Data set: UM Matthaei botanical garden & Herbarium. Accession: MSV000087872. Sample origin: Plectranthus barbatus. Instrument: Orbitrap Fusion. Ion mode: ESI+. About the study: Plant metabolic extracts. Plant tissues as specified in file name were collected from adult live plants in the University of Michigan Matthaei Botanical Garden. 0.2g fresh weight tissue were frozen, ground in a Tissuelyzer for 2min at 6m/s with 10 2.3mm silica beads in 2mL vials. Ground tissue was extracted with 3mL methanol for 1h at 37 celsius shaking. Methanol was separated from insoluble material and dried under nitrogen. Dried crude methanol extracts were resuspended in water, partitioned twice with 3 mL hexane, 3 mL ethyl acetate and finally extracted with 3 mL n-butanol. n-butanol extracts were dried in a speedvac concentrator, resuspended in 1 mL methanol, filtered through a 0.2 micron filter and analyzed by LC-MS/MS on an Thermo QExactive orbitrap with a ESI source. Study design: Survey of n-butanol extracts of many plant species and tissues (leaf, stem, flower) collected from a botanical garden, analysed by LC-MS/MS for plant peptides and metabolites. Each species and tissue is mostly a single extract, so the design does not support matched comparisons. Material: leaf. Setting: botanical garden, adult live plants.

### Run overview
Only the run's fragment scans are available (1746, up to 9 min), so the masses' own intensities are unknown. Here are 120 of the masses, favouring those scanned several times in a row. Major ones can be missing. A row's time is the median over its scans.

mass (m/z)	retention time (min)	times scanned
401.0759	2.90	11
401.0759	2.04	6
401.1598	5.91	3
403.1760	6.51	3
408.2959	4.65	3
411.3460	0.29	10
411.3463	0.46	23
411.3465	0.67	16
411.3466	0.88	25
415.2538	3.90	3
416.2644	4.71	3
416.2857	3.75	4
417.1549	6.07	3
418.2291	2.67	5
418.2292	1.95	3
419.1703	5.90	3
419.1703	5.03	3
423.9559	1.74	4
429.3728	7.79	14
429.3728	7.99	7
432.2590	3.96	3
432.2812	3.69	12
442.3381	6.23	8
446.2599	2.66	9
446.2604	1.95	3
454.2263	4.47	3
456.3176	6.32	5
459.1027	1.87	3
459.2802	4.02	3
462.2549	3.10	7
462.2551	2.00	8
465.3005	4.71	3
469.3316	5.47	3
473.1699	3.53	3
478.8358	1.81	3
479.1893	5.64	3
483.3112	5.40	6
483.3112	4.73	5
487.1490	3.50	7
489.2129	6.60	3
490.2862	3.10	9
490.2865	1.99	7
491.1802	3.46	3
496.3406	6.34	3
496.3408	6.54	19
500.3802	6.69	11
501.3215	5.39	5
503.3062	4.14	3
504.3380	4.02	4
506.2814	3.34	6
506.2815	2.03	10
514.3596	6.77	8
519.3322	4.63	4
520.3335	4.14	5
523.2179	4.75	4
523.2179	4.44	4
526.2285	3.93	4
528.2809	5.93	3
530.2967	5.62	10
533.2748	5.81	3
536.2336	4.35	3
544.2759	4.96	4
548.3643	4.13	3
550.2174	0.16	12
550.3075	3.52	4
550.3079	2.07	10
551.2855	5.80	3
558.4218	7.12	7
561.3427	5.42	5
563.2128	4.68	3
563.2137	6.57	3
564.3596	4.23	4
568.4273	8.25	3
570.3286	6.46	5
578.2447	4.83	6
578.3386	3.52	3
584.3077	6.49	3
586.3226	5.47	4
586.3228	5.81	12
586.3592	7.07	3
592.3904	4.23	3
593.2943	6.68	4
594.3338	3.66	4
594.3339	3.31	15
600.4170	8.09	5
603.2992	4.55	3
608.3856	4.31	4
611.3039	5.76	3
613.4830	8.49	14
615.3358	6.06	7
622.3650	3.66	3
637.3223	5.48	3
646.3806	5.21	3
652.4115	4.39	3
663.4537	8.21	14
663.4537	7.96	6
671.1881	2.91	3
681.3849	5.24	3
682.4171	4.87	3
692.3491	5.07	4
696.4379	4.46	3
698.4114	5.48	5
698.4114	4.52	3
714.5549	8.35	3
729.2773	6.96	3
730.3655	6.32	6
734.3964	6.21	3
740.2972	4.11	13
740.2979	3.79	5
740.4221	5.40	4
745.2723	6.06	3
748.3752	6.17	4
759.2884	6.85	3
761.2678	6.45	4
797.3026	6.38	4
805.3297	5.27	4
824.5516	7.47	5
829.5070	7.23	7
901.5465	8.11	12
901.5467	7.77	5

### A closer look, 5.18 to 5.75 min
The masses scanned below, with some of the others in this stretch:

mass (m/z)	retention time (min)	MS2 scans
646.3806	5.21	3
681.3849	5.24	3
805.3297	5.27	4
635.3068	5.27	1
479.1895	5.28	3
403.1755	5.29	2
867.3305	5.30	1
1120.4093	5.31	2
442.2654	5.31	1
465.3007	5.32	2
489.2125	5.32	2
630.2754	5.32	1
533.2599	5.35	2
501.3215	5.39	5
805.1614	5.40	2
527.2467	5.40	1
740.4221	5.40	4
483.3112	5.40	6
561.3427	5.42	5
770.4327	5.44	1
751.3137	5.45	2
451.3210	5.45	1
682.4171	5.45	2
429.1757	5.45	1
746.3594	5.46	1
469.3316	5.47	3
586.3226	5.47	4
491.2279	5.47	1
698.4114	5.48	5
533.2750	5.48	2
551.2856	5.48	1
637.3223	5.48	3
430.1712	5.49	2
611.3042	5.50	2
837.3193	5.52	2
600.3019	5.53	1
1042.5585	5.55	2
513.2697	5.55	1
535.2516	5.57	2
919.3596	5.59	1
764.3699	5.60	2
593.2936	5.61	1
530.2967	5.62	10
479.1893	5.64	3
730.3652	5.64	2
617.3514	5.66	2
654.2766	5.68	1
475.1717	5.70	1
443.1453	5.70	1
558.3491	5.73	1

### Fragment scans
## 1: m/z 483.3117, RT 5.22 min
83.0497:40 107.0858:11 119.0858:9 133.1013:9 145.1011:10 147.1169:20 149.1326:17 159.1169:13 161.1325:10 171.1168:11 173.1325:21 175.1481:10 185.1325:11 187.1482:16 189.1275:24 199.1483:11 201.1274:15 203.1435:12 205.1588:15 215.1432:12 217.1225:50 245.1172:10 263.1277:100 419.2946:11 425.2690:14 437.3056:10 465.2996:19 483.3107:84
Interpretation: Composition C30H43O5+; not identified further.
Annotated peaks:
- 483.3107 C30H43O5+ precursor
- 465.2996 C30H41O4+ (loss of H2O)
- 437.3056 C29H41O3+ (loss of CH2O2)
- 425.2690 C27H37O4+ (loss of C3H6O)
- 419.2946 C29H39O2+ (loss of CH2O2 + H2O)
- 263.1277 C15H19O4+
- 245.1172 C15H17O3+
- 217.1225 C14H17O2+
- 215.1432 C15H19O+
- 205.1588 C14H21O+
- 203.1435 C14H19O+
- 201.1274 C14H17O+
- 199.1483 C15H19+
- 189.1275 C13H17O+
- 187.1482 C14H19+
- 185.1325 C14H17+
- 175.1481 C13H19+
- 173.1325 C13H17+
- 171.1168 C13H15+
- 161.1325 C12H17+
- 159.1169 C12H15+
- 149.1326 C11H17+
- 147.1169 C11H15+
- 145.1011 C11H13+
- 133.1013 C10H13+
- 119.0858 C9H11+
- 107.0858 C8H11+
- 83.0497 C5H7O+

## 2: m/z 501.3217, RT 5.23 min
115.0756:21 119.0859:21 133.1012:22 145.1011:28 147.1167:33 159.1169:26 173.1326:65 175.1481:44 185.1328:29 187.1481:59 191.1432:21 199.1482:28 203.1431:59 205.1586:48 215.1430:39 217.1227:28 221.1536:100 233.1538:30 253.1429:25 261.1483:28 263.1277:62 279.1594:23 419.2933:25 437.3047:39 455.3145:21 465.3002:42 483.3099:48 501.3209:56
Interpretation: C30H45O6+; most likely C30H44O6 as [M+H]+. No structure assigned.
Annotated peaks:
- 501.3209 C30H45O6+ precursor
- 483.3099 C30H43O5+ (loss of H2O)
- 465.3002 C30H41O4+ (loss of 2 H2O)
- 455.3145 C29H43O4+ (loss of CH2O2)
- 437.3047 C29H41O3+ (loss of CH2O2 + H2O)
- 419.2933 C29H39O2+
- 279.1594 C16H23O4+
- 263.1277 C15H19O4+
- 261.1483 C16H21O3+
- 253.1429 C14H21O4+
- 233.1538 C15H21O2+
- 221.1536 C14H21O2+
- 217.1227 C14H17O2+
- 215.1430 C15H19O+
- 205.1586 C14H21O+
- 203.1431 C14H19O+
- 199.1482 C15H19+
- 191.1432 C13H19O+
- 187.1481 C14H19+
- 185.1328 C14H17+
- 175.1481 C13H19+
- 173.1326 C13H17+
- 159.1169 C12H15+
- 147.1167 C11H15+
- 145.1011 C11H13+
- 133.1012 C10H13+
- 119.0859 C9H11+
- 115.0756 C6H11O2+

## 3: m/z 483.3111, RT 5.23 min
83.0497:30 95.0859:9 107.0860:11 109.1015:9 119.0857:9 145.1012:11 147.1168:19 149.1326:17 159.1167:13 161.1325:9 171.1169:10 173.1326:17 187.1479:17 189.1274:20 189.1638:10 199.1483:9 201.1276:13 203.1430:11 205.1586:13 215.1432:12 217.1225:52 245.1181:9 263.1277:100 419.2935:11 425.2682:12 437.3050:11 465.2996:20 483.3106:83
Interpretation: Elutes with scan 2, and the two masses fit one molecule, C30H44O6, as [M+H]+ there and [M+H-H2O]+ here. So this ion is probably C30H43O5+.
Annotated peaks:
- 483.3106 C30H43O5+ precursor
- 465.2996 C30H41O4+ (loss of H2O)
- 437.3050 C29H41O3+ (loss of CH2O2)
- 425.2682 C27H37O4+ (loss of C3H6O)
- 419.2935 C29H39O2+ (loss of CH2O2 + H2O)
- 263.1277 C15H19O4+
- 245.1181 C15H17O3+
- 217.1225 C14H17O2+
- 215.1432 C15H19O+
- 205.1586 C14H21O+
- 203.1430 C14H19O+
- 201.1276 C14H17O+
- 199.1483 C15H19+
- 189.1638 C14H21+
- 189.1274 C13H17O+
- 187.1479 C14H19+
- 173.1326 C13H17+
- 171.1169 C13H15+
- 161.1325 C12H17+
- 159.1167 C12H15+
- 149.1326 C11H17+
- 147.1168 C11H15+
- 145.1012 C11H13+
- 119.0857 C9H11+
- 109.1015 C8H13+
- 107.0860 C8H11+
- 95.0859 C7H11+
- 83.0497 C5H7O+

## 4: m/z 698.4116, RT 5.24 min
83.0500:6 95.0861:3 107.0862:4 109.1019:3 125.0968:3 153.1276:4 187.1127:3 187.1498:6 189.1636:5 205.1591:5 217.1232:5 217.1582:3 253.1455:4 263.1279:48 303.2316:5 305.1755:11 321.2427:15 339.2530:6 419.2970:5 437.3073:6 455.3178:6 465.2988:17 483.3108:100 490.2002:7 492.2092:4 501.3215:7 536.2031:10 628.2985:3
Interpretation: C36H60NO12+; most likely C36H56O12 as [M+NH4]+. No structure assigned. Much of the strong signal is not assigned to this ion.

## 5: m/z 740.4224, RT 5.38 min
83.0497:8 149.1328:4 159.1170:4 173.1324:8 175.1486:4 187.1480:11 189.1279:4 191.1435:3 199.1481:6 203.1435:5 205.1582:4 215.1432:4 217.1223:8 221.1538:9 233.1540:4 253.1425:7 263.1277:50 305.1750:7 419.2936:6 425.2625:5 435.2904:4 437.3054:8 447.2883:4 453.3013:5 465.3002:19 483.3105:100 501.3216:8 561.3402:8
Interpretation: C38H62NO13+; most likely C38H58O13 as [M+NH4]+. No structure assigned.
Annotated peaks:
- 501.3216 C30H45O6+
- 483.3105 C30H43O5+
- 453.3013 C29H41O4+
- 437.3054 C29H41O3+
- 305.1750 C18H25O4+
- 263.1277 C15H19O4+
- 221.1538 C14H21O2+
- 217.1223 C14H17O2+
- 205.1582 C14H21O+
- 203.1435 C14H19O+
- 199.1481 C15H19+
- 187.1480 C14H19+
- 173.1324 C13H17+
- 149.1328 C11H17+
- 83.0497 C5H7O+

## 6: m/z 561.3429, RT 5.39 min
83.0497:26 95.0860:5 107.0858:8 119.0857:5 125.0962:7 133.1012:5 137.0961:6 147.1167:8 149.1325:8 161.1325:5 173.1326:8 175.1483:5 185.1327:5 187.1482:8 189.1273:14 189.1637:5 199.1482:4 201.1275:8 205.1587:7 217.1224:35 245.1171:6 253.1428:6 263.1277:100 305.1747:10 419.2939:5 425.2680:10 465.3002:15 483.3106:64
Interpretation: C32H49O8+; most likely C32H48O8 as [M+H]+. No structure assigned.
Annotated peaks:
- 483.3106 C30H43O5+ (loss of C2H6O3)
- 465.3002 C30H41O4+
- 425.2680 C27H37O4+
- 419.2939 C29H39O2+
- 305.1747 C18H25O4+
- 263.1277 C15H19O4+
- 253.1428 C14H21O4+
- 245.1171 C15H17O3+
- 217.1224 C14H17O2+
- 205.1587 C14H21O+
- 201.1275 C14H17O+
- 199.1482 C15H19+
- 189.1637 C14H21+
- 189.1273 C13H17O+
- 187.1482 C14H19+
- 185.1327 C14H17+
- 175.1483 C13H19+
- 173.1326 C13H17+
- 161.1325 C12H17+
- 149.1325 C11H17+
- 147.1167 C11H15+
- 137.0961 C9H13O+
- 133.1012 C10H13+
- 125.0962 C8H13O+
- 119.0857 C9H11+
- 107.0858 C8H11+
- 95.0860 C7H11+
- 83.0497 C5H7O+

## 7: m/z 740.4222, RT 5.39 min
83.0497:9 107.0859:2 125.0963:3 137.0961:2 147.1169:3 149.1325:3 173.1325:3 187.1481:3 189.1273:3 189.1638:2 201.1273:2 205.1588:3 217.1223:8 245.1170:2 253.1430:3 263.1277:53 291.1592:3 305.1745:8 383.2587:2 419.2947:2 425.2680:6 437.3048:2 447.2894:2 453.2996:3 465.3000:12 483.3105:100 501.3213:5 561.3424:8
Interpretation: C38H62NO13+; most likely C38H58O13 as [M+NH4]+. No structure assigned.
Annotated peaks:
- 561.3424 C32H49O8+
- 501.3213 C30H45O6+
- 483.3105 C30H43O5+
- 425.2680 C27H37O4+
- 305.1745 C18H25O4+
- 263.1277 C15H19O4+
- 217.1223 C14H17O2+
- 83.0497 C5H7O+

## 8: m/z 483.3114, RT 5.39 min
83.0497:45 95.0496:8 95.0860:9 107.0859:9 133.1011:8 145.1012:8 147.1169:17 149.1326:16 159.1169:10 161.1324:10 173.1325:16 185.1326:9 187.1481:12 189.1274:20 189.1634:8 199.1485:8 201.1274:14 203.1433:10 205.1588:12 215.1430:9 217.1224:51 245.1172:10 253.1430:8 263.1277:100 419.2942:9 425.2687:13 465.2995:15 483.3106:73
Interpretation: Appears at about the same time as scan 2, and the two masses fit one molecule, C30H44O6, as [M+H]+ there and [M+H-H2O]+ here. That would make the ion C30H43O5+.
Annotated peaks:
- 483.3106 C30H43O5+ precursor
- 465.2995 C30H41O4+ (loss of H2O)
- 425.2687 C27H37O4+ (loss of C3H6O)
- 419.2942 C29H39O2+ (loss of CH2O2 + H2O)
- 263.1277 C15H19O4+
- 253.1430 C14H21O4+
- 245.1172 C15H17O3+
- 217.1224 C14H17O2+
- 215.1430 C15H19O+
- 205.1588 C14H21O+
- 203.1433 C14H19O+
- 201.1274 C14H17O+
- 199.1485 C15H19+
- 189.1634 C14H21+
- 189.1274 C13H17O+
- 187.1481 C14H19+
- 185.1326 C14H17+
- 173.1325 C13H17+
- 161.1324 C12H17+
- 159.1169 C12H15+
- 149.1326 C11H17+
- 147.1169 C11H15+
- 145.1012 C11H13+
- 133.1011 C10H13+
- 107.0859 C8H11+
- 95.0860 C7H11+
- 95.0496 C6H7O+
- 83.0497 C5H7O+

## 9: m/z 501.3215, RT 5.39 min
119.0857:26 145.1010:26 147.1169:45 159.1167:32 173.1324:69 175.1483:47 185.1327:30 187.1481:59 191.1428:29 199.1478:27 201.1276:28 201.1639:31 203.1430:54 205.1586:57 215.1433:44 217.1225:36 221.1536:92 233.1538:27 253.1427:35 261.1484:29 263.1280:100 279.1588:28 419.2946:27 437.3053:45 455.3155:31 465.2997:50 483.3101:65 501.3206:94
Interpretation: Composition C30H45O6+; not identified further.
Annotated peaks:
- 501.3206 C30H45O6+ precursor
- 483.3101 C30H43O5+ (loss of H2O)
- 465.2997 C30H41O4+ (loss of 2 H2O)
- 455.3155 C29H43O4+ (loss of CH2O2)
- 437.3053 C29H41O3+ (loss of CH2O2 + H2O)
- 419.2946 C29H39O2+
- 279.1588 C16H23O4+
- 263.1280 C15H19O4+
- 261.1484 C16H21O3+
- 233.1538 C15H21O2+
- 221.1536 C14H21O2+
- 217.1225 C14H17O2+
- 215.1433 C15H19O+
- 205.1586 C14H21O+
- 203.1430 C14H19O+
- 201.1639 C15H21+
- 201.1276 C14H17O+
- 199.1478 C15H19+
- 191.1428 C13H19O+
- 187.1481 C14H19+
- 185.1327 C14H17+
- 175.1483 C13H19+
- 173.1324 C13H17+
- 159.1167 C12H15+
- 147.1169 C11H15+
- 145.1010 C11H13+
- 119.0857 C9H11+

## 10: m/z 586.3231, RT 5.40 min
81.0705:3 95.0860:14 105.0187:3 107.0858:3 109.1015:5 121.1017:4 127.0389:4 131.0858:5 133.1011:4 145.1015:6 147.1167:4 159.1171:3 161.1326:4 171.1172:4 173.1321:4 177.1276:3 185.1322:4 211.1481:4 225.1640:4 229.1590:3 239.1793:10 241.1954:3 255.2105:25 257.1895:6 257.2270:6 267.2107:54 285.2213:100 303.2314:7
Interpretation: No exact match. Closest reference: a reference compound, C=C1C(OC2OC(CO)C(O)C(O)C2O)CC2C(C)(C)C(O)CCC2(C)C1CCC(C)=CCOC(=O)CC(=O)O ([M+NH4]+ 588.3378), shifted by -2.0157 (-H2). (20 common, 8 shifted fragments) That gives C29H44O11 ([M+NH4]+). The link is tentative.
Annotated peaks:
- 303.2314 C20H31O2+
- 285.2213 C20H29O+
- 267.2107 C20H27+
- 225.1640 C17H21+
- 211.1481 C16H19+
- 185.1322 C14H17+
- 177.1276 C12H17O+
- 173.1321 C13H17+
- 171.1172 C13H15+
- 161.1326 C12H17+
- 159.1171 C12H15+
- 147.1167 C11H15+
- 145.1015 C11H13+
- 133.1011 C10H13+
- 131.0858 C10H11+
- 121.1017 C9H13+
- 109.1015 C8H13+
- 107.0858 C8H11+
- 95.0860 C7H11+
- 81.0705 C6H9+

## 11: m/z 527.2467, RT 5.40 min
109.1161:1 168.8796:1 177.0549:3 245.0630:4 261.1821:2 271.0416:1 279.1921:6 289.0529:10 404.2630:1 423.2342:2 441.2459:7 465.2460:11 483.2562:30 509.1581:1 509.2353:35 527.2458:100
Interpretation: C24H40NaO11+; most likely C24H40O11 as [M+Na]+. No structure assigned.
Annotated peaks:
- 527.2458 C24H40NaO11+ precursor
- 509.2353 C24H38NaO10+ (loss of H2O)
- 483.2562 C23H40NaO9+ (loss of CO2)
- 465.2460 C23H38NaO8+ (loss of CH2O3)
- 441.2459 C21H38NaO8+ (loss of C3H2O3)
- 423.2342 C21H36NaO7+
- 289.0529 C9H14NaO9+
- 261.1821 C15H26NaO2+
- 245.0630 C8H14NaO7+
- 177.0549 C10H9O3+

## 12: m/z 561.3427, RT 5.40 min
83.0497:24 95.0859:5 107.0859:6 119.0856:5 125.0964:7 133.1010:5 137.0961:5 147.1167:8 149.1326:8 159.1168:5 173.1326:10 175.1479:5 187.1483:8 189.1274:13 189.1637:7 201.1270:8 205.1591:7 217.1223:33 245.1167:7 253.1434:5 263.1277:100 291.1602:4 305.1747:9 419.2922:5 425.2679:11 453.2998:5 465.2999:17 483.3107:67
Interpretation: C32H49O8+; most likely C32H48O8 as [M+H]+. No structure assigned.
Annotated peaks:
- 483.3107 C30H43O5+ (loss of C2H6O3)
- 465.2999 C30H41O4+
- 453.2998 C29H41O4+
- 425.2679 C27H37O4+
- 305.1747 C18H25O4+
- 291.1602 C17H23O4+
- 263.1277 C15H19O4+
- 253.1434 C14H21O4+
- 245.1167 C15H17O3+
- 217.1223 C14H17O2+
- 205.1591 C14H21O+
- 201.1270 C14H17O+
- 189.1637 C14H21+
- 189.1274 C13H17O+
- 187.1483 C14H19+
- 175.1479 C13H19+
- 173.1326 C13H17+
- 159.1168 C12H15+
- 149.1326 C11H17+
- 147.1167 C11H15+
- 137.0961 C9H13O+
- 133.1010 C10H13+
- 125.0964 C8H13O+
- 119.0856 C9H11+
- 107.0859 C8H11+
- 95.0859 C7H11+
- 83.0497 C5H7O+

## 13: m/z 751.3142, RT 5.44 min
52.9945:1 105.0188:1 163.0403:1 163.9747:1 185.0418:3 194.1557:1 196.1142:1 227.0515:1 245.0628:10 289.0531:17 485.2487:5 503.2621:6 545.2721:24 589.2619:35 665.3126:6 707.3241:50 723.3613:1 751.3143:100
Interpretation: C35H52NaO16+; most likely C35H52O16 as [M+Na]+. No structure assigned. Likely class: Prenol lipids. This ion alone may not settle the call.
Annotated peaks:
- 751.3143 C35H52NaO16+ precursor
- 707.3241 C34H52NaO14+ (loss of CO2)
- 665.3126 C32H50NaO13+ (loss of C3H2O3)
- 589.2619 C29H42NaO11+
- 545.2721 C28H42NaO9+
- 503.2621 C26H40NaO8+
- 289.0531 C9H14NaO9+
- 245.0628 C8H14NaO7+
- 185.0418 C6H10NaO5+

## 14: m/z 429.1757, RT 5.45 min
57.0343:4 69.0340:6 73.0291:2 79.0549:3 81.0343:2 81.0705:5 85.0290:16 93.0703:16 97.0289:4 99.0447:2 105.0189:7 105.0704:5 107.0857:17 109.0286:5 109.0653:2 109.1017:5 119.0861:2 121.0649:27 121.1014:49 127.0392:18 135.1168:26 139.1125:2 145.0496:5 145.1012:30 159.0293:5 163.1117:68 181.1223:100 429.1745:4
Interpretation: C20H29O10+; most likely C20H28O10 as [M+H]+. No structure assigned.
Annotated peaks:
- 429.1745 C20H29O10+ precursor
- 181.1223 C11H17O2+
- 163.1117 C11H15O+
- 159.0293 C6H7O5+
- 145.1012 C11H13+
- 145.0496 C6H9O4+
- 135.1168 C10H15+
- 127.0392 C6H7O3+
- 121.1014 C9H13+
- 121.0649 C8H9O+
- 109.1017 C8H13+
- 109.0286 C6H5O2+
- 107.0857 C8H11+
- 105.0704 C8H9+
- 105.0189 C3H5O4+
- 97.0289 C5H5O2+
- 93.0703 C7H9+
- 85.0290 C4H5O2+
- 81.0705 C6H9+
- 69.0340 C4H5O+
- 57.0343 C3H5O+

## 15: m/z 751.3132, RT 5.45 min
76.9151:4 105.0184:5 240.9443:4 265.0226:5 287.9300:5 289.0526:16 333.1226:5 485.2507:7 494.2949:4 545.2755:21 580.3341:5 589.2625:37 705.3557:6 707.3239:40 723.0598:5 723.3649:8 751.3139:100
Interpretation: C35H52NaO16+; most likely C35H52O16 as [M+Na]+. No structure assigned. Likely class: Prenol lipids. This ion alone may not settle the call.
Annotated peaks:
- 751.3139 C35H52NaO16+ precursor
- 707.3239 C34H52NaO14+ (loss of CO2)
- 589.2625 C29H42NaO11+
- 545.2755 C30H41O9+
- 485.2507 C26H38NaO7+
- 289.0526 C9H14NaO9+
- 105.0184 C3H5O4+

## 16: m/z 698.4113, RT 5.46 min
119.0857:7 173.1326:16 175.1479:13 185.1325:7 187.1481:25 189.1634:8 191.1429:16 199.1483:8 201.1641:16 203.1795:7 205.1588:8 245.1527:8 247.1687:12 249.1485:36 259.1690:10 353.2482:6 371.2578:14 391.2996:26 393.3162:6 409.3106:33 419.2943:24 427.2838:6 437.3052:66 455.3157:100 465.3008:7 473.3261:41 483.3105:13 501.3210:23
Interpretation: C36H60NO12+; most likely C36H56O12 as [M+NH4]+. No structure assigned. Likely class: Prenol lipids.
Annotated peaks:
- 501.3210 C30H45O6+
- 473.3261 C29H45O5+
- 455.3157 C29H43O4+
- 427.2838 C27H39O4+
- 409.3106 C28H41O2+
- 393.3162 C28H41O+
- 371.2578 C24H35O3+
- 353.2482 C24H33O2+
- 259.1690 C17H23O2+
- 249.1485 C15H21O3+
- 247.1687 C16H23O2+
- 205.1588 C14H21O+
- 203.1795 C15H23+
- 201.1641 C15H21+
- 199.1483 C15H19+
- 191.1429 C13H19O+
- 189.1634 C14H21+
- 187.1481 C14H19+
- 185.1325 C14H17+
- 175.1479 C13H19+
- 173.1326 C13H17+
- 119.0857 C9H11+
Chance of each structure for C36H56O12 [M+NH4]+:
- Suavissimoside R1, CC1CCC2(C(=O)OC3OC(CO)C(O)C(O)C3O)CCC3(C)C(=CCC4C5(C)CC(O)C(O)C(C)(C(=O)O)C5CCC43C)C2C1(C)O (0.09)
- CC1(C)CCC2(C(=O)OC3OC(CO)C(O)C(O)C3O)CCC3(C)C(=CCC4C5(C)CC(O)C(O)C(C)(OC=O)C5CCC43C)C2C1O (0.04)
- not listed (0.87)

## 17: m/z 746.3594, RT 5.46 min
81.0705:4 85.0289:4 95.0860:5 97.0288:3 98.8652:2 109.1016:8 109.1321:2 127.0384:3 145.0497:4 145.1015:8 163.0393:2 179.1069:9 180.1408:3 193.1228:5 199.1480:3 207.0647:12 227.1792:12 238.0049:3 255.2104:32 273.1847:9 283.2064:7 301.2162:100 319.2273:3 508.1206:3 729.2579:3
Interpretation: Appears at about the same time as scan 13, and the two masses fit one molecule, C35H52O16, as [M+Na]+ there and [M+NH4]+ here. Tentatively C=C1CC23CCC4C(C)(C(=O)OC5OC(COC(=O)CC(=O)O)C(O)C(O)C5O)CCCC4(C)C2CCC1(OC1OC(CO)C(O)C(O)C1O)C3 or a related isomer (C35H52O16, [M+NH4]+). Likely class: Prenol lipids.
Annotated peaks:
- 301.2162 C20H29O2+
- 283.2064 C20H27O+
- 273.1847 C18H25O2+
- 255.2104 C19H27+
- 227.1792 C17H23+
- 207.0647 C11H11O4+
- 193.1228 C12H17O2+
- 179.1069 C11H15O2+
- 145.1015 C11H13+
- 109.1016 C8H13+
- 95.0860 C7H11+

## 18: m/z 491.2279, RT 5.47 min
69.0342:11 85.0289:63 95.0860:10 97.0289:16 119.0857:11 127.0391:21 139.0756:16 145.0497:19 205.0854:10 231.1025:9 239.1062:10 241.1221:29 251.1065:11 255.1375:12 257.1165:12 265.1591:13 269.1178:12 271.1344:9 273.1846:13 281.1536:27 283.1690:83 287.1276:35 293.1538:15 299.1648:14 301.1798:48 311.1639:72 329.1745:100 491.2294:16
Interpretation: Composition C26H35O9+; not identified further.
Annotated peaks:
- 491.2294 C26H35O9+ precursor
- 329.1745 C20H25O4+
- 311.1639 C20H23O3+
- 301.1798 C19H25O3+
- 299.1648 C19H23O3+
- 293.1538 C20H21O2+
- 287.1276 C17H19O4+
- 283.1690 C19H23O2+
- 281.1536 C19H21O2+
- 273.1846 C18H25O2+
- 269.1178 C17H17O3+
- 265.1591 C19H21O+
- 255.1375 C17H19O2+
- 251.1065 C17H15O2+
- 241.1221 C16H17O2+
- 239.1062 C16H15O2+
- 231.1025 C14H15O3+
- 205.0854 C12H13O3+
- 145.0497 C6H9O4+
- 139.0756 C8H11O2+
- 127.0391 C6H7O3+
- 119.0857 C9H11+
- 97.0289 C5H5O2+
- 95.0860 C7H11+
- 85.0289 C4H5O2+
- 69.0342 C4H5O+

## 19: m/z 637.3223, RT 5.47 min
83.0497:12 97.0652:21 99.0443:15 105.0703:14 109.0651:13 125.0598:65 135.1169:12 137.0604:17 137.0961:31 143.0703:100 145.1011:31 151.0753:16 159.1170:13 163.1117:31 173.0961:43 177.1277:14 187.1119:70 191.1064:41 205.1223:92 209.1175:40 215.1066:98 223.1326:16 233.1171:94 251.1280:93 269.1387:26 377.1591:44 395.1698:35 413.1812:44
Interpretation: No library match. Formula candidates: C33H49O12+, score 0.75. Top candidate: [M+H]+ of C33H48O12. If C33H49O12+: peaks explained: 413.1812 C20H29O9+, 395.1698 C20H27O8+, 377.1591 C20H25O7+, 269.1387 C14H21O5+, 251.1280 C14H19O4+, 233.1171 C14H17O3+, 223.1326 C13H19O3+, 215.1066 C14H15O2+, 209.1175 C12H17O3+, 205.1223 C13H17O2+, 191.1064 C12H15O2+, 187.1119 C13H15O+, 177.1277 C12H17O+, 173.0961 C12H13O+, 163.1117 C11H15O+, 159.1170 C12H15+, 151.0753 C9H11O2+, 145.1011 C11H13+, 143.0703 C7H11O3+, 137.0961 C9H13O+, 137.0604 C8H9O2+, 135.1169 C10H15+, 125.0598 C7H9O2+, 109.0651 C7H9O+, 105.0703 C8H9+, 99.0443 C5H7O2+, 97.0652 C6H9O+, 83.0497 C5H7O+.

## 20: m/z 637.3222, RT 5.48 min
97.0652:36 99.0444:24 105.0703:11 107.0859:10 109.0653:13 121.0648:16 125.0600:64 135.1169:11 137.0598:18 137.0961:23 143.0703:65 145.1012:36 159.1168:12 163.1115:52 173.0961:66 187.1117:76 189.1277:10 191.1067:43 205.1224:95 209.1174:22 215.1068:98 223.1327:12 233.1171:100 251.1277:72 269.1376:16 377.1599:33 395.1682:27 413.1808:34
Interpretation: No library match. Formula candidates: C33H49O12+, score 0.78. Top candidate: [M+H]+ of C33H48O12. If C33H49O12+: assigned product ions: 413.1808 C20H29O9+, 377.1599 C20H25O7+, 269.1376 C14H21O5+, 251.1277 C14H19O4+, 233.1171 C14H17O3+, 223.1327 C13H19O3+, 215.1068 C14H15O2+, 209.1174 C12H17O3+, 205.1224 C13H17O2+, 191.1067 C12H15O2+, 189.1277 C13H17O+, 187.1117 C13H15O+, 173.0961 C12H13O+, 163.1115 C11H15O+, 159.1168 C12H15+, 145.1012 C11H13+, 143.0703 C7H11O3+, 137.0961 C9H13O+, 137.0598 C8H9O2+, 135.1169 C10H15+, 125.0600 C7H9O2+, 121.0648 C8H9O+, 109.0653 C7H9O+, 107.0859 C8H11+, 105.0703 C8H9+, 99.0444 C5H7O2+, 97.0652 C6H9O+.

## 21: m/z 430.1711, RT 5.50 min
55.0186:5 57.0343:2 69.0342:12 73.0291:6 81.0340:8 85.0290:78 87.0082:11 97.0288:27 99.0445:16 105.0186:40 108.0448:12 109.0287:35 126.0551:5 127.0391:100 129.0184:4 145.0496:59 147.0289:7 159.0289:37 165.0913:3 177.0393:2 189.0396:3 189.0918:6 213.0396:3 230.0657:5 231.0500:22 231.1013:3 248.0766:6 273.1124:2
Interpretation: Tentatively C=CCc1ccc(OC2OC(COC(=O)CC(=O)O)C(O)C(O)C2O)c(OC)c1 or a related isomer (C19H24O10, [M+NH4]+).
Annotated peaks:
- 248.0766 C9H14NO7+
- 231.0500 C9H11O7+
- 230.0657 C9H12NO6+
- 189.0918 C12H13O2+
- 159.0289 C6H7O5+
- 147.0289 C5H7O5+
- 145.0496 C6H9O4+
- 127.0391 C6H7O3+
- 109.0287 C6H5O2+
- 105.0186 C3H5O4+
- 99.0445 C5H7O2+
- 97.0288 C5H5O2+
- 87.0082 C3H3O3+
- 85.0290 C4H5O2+
- 81.0340 C5H5O+
- 73.0291 C3H5O2+
- 69.0342 C4H5O+
- 55.0186 C3H3O+
Chance of each structure for C19H24O10 [M+NH4]+:
- C=CCc1ccc(OC2OC(COC(=O)CC(=O)O)C(O)C(O)C2O)c(OC)c1 (0.26)
- not listed (0.74)

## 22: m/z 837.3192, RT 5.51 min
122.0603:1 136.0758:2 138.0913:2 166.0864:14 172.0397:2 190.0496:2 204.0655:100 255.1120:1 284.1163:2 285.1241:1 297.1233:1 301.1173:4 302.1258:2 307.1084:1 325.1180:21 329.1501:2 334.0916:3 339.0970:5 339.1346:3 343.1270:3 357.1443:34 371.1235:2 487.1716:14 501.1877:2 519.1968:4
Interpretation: C41H49N4O15+; most likely C41H48N4O15 as [M+H]+. No structure assigned.
Annotated peaks:
- 519.1968 C25H31N2O10+
- 487.1716 C24H27N2O9+
- 357.1443 C19H21N2O5+
- 339.0970 C18H15N2O5+
- 325.1180 C18H17N2O4+
- 204.0655 C11H10NO3+
- 166.0864 C9H12NO2+

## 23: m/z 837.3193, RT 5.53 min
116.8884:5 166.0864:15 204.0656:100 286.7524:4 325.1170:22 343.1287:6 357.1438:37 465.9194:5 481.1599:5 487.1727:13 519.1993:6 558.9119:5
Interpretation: C41H49N4O15+; most likely C41H48N4O15 as [M+H]+. No structure assigned.
Annotated peaks:
- 519.1993 C25H31N2O10+
- 487.1727 C24H27N2O9+
- 481.1599 C25H25N2O8+
- 357.1438 C19H21N2O5+
- 343.1287 C18H19N2O5+
- 325.1170 C15H19NO7+•
- 204.0656 C11H10NO3+
- 166.0864 C9H12NO2+

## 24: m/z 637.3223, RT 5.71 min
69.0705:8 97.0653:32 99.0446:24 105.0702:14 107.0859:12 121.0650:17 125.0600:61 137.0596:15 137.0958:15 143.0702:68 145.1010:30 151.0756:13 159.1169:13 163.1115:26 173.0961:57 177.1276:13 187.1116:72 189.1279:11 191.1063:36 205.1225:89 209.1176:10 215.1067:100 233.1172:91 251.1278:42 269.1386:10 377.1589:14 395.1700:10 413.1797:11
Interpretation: Best ion formula, uncertain: C33H49O12+. This ion alone may not settle the call.
Annotated peaks:
- 413.1797 C20H29O9+
- 395.1700 C20H27O8+
- 377.1589 C20H25O7+
- 269.1386 C14H21O5+
- 251.1278 C14H19O4+
- 233.1172 C14H17O3+
- 215.1067 C14H15O2+
- 209.1176 C12H17O3+
- 205.1225 C13H17O2+
- 191.1063 C12H15O2+
- 189.1279 C13H17O+
- 187.1116 C13H15O+
- 177.1276 C12H17O+
- 173.0961 C12H13O+
- 163.1115 C11H15O+
- 159.1169 C12H15+
- 151.0756 C9H11O2+
- 145.1010 C11H13+
- 143.0702 C7H11O3+
- 137.0958 C9H13O+
- 137.0596 C8H9O2+
- 125.0600 C7H9O2+
- 121.0650 C8H9O+
- 107.0859 C8H11+
- 105.0702 C8H9+
- 99.0446 C5H7O2+
- 97.0653 C6H9O+
- 69.0705 C5H9+

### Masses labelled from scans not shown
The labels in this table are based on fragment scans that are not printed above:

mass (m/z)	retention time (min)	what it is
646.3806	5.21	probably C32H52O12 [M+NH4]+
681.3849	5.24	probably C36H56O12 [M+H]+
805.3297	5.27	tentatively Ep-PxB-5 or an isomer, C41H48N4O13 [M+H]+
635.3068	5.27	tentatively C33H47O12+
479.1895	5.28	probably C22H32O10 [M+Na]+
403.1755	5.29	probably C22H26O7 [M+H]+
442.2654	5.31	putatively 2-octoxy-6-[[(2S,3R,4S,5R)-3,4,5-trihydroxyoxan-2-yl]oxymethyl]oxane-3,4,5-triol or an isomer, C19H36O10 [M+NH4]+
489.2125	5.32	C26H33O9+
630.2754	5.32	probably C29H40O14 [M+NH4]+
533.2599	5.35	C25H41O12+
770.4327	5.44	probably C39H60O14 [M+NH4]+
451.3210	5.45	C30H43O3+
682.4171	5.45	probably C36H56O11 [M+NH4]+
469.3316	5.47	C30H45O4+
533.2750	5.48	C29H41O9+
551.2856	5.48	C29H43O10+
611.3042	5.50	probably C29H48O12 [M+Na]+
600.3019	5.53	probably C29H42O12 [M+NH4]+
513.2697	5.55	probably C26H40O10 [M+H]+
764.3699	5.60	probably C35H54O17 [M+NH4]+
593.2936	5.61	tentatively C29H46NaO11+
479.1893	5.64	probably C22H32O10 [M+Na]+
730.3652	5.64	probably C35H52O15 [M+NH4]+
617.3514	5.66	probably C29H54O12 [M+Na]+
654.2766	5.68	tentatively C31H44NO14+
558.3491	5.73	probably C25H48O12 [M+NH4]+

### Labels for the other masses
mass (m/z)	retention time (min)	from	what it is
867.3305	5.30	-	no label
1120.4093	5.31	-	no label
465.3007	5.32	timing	probably [M+H-2H2O]+ of the molecule that gives 501.3215 (C30H44O6)
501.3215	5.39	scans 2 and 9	probably C30H44O6 [M+H]+
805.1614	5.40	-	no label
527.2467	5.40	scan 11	probably C24H40O11 [M+Na]+
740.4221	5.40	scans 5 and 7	probably C38H58O13 [M+NH4]+
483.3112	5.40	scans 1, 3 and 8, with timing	probably [M+H-H2O]+ of the molecule that gives 501.3215 (C30H44O6)
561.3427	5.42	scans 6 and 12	probably C32H48O8 [M+H]+
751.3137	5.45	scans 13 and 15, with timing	probably [M+Na]+ of the molecule that gives 746.3594 (C35H52O16)
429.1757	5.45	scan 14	probably C20H28O10 [M+H]+
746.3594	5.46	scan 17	tentatively C=C1CC23CCC4C(C)(C(=O)OC5OC(COC(=O)CC(=O)O)C(O)C(O)C5O)CCCC4(C)C2CCC1(OC1OC(CO)C(O)C(O)C1O)C3 or an isomer, C35H52O16 [M+NH4]+
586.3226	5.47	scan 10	probably C29H44O11 [M+NH4]+
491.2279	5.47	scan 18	C26H35O9+
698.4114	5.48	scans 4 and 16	probably C36H56O12 [M+NH4]+ (the spectrum may be mixed)
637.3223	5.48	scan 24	tentatively C33H49O12+
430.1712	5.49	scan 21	tentatively C=CCc1ccc(OC2OC(COC(=O)CC(=O)O)C(O)C(O)C2O)c(OC)c1 or an isomer, C19H24O10 [M+NH4]+
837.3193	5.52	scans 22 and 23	probably C41H48N4O15 [M+H]+
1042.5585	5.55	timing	probably [2M+NH4]+ of the molecule that gives 513.2697 (C26H40O10)
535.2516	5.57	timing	probably [M+Na]+ of the molecule that gives 513.2697 (C26H40O10)
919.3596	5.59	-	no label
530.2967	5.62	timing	probably [M+NH4]+ of the molecule that gives 513.2697 (C26H40O10)
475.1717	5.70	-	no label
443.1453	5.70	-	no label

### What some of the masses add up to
- At 5.39 min, 3 masses probably come from one molecule, C30H44O6: 501.3215 [M+H]+, 483.3112 [M+H-H2O]+ and 465.3007 [M+H-2H2O]+.
- At 5.46 min, 2 masses probably come from one molecule, tentatively C=C1CC23CCC4C(C)(C(=O)OC5OC(COC(=O)CC(=O)O)C(O)C(O)C5O)CCCC4(C)C2CCC1(OC1OC(CO)C(O)C(O)C1O)C3 or an isomer (C35H52O16): 746.3594 [M+NH4]+ and 751.3137 [M+Na]+.
- At 5.55 min, 4 masses probably come from one molecule, C26H40O10: 513.2697 [M+H]+, 535.2516 [M+Na]+, 530.2967 [M+NH4]+ and 1042.5585 [2M+NH4]+.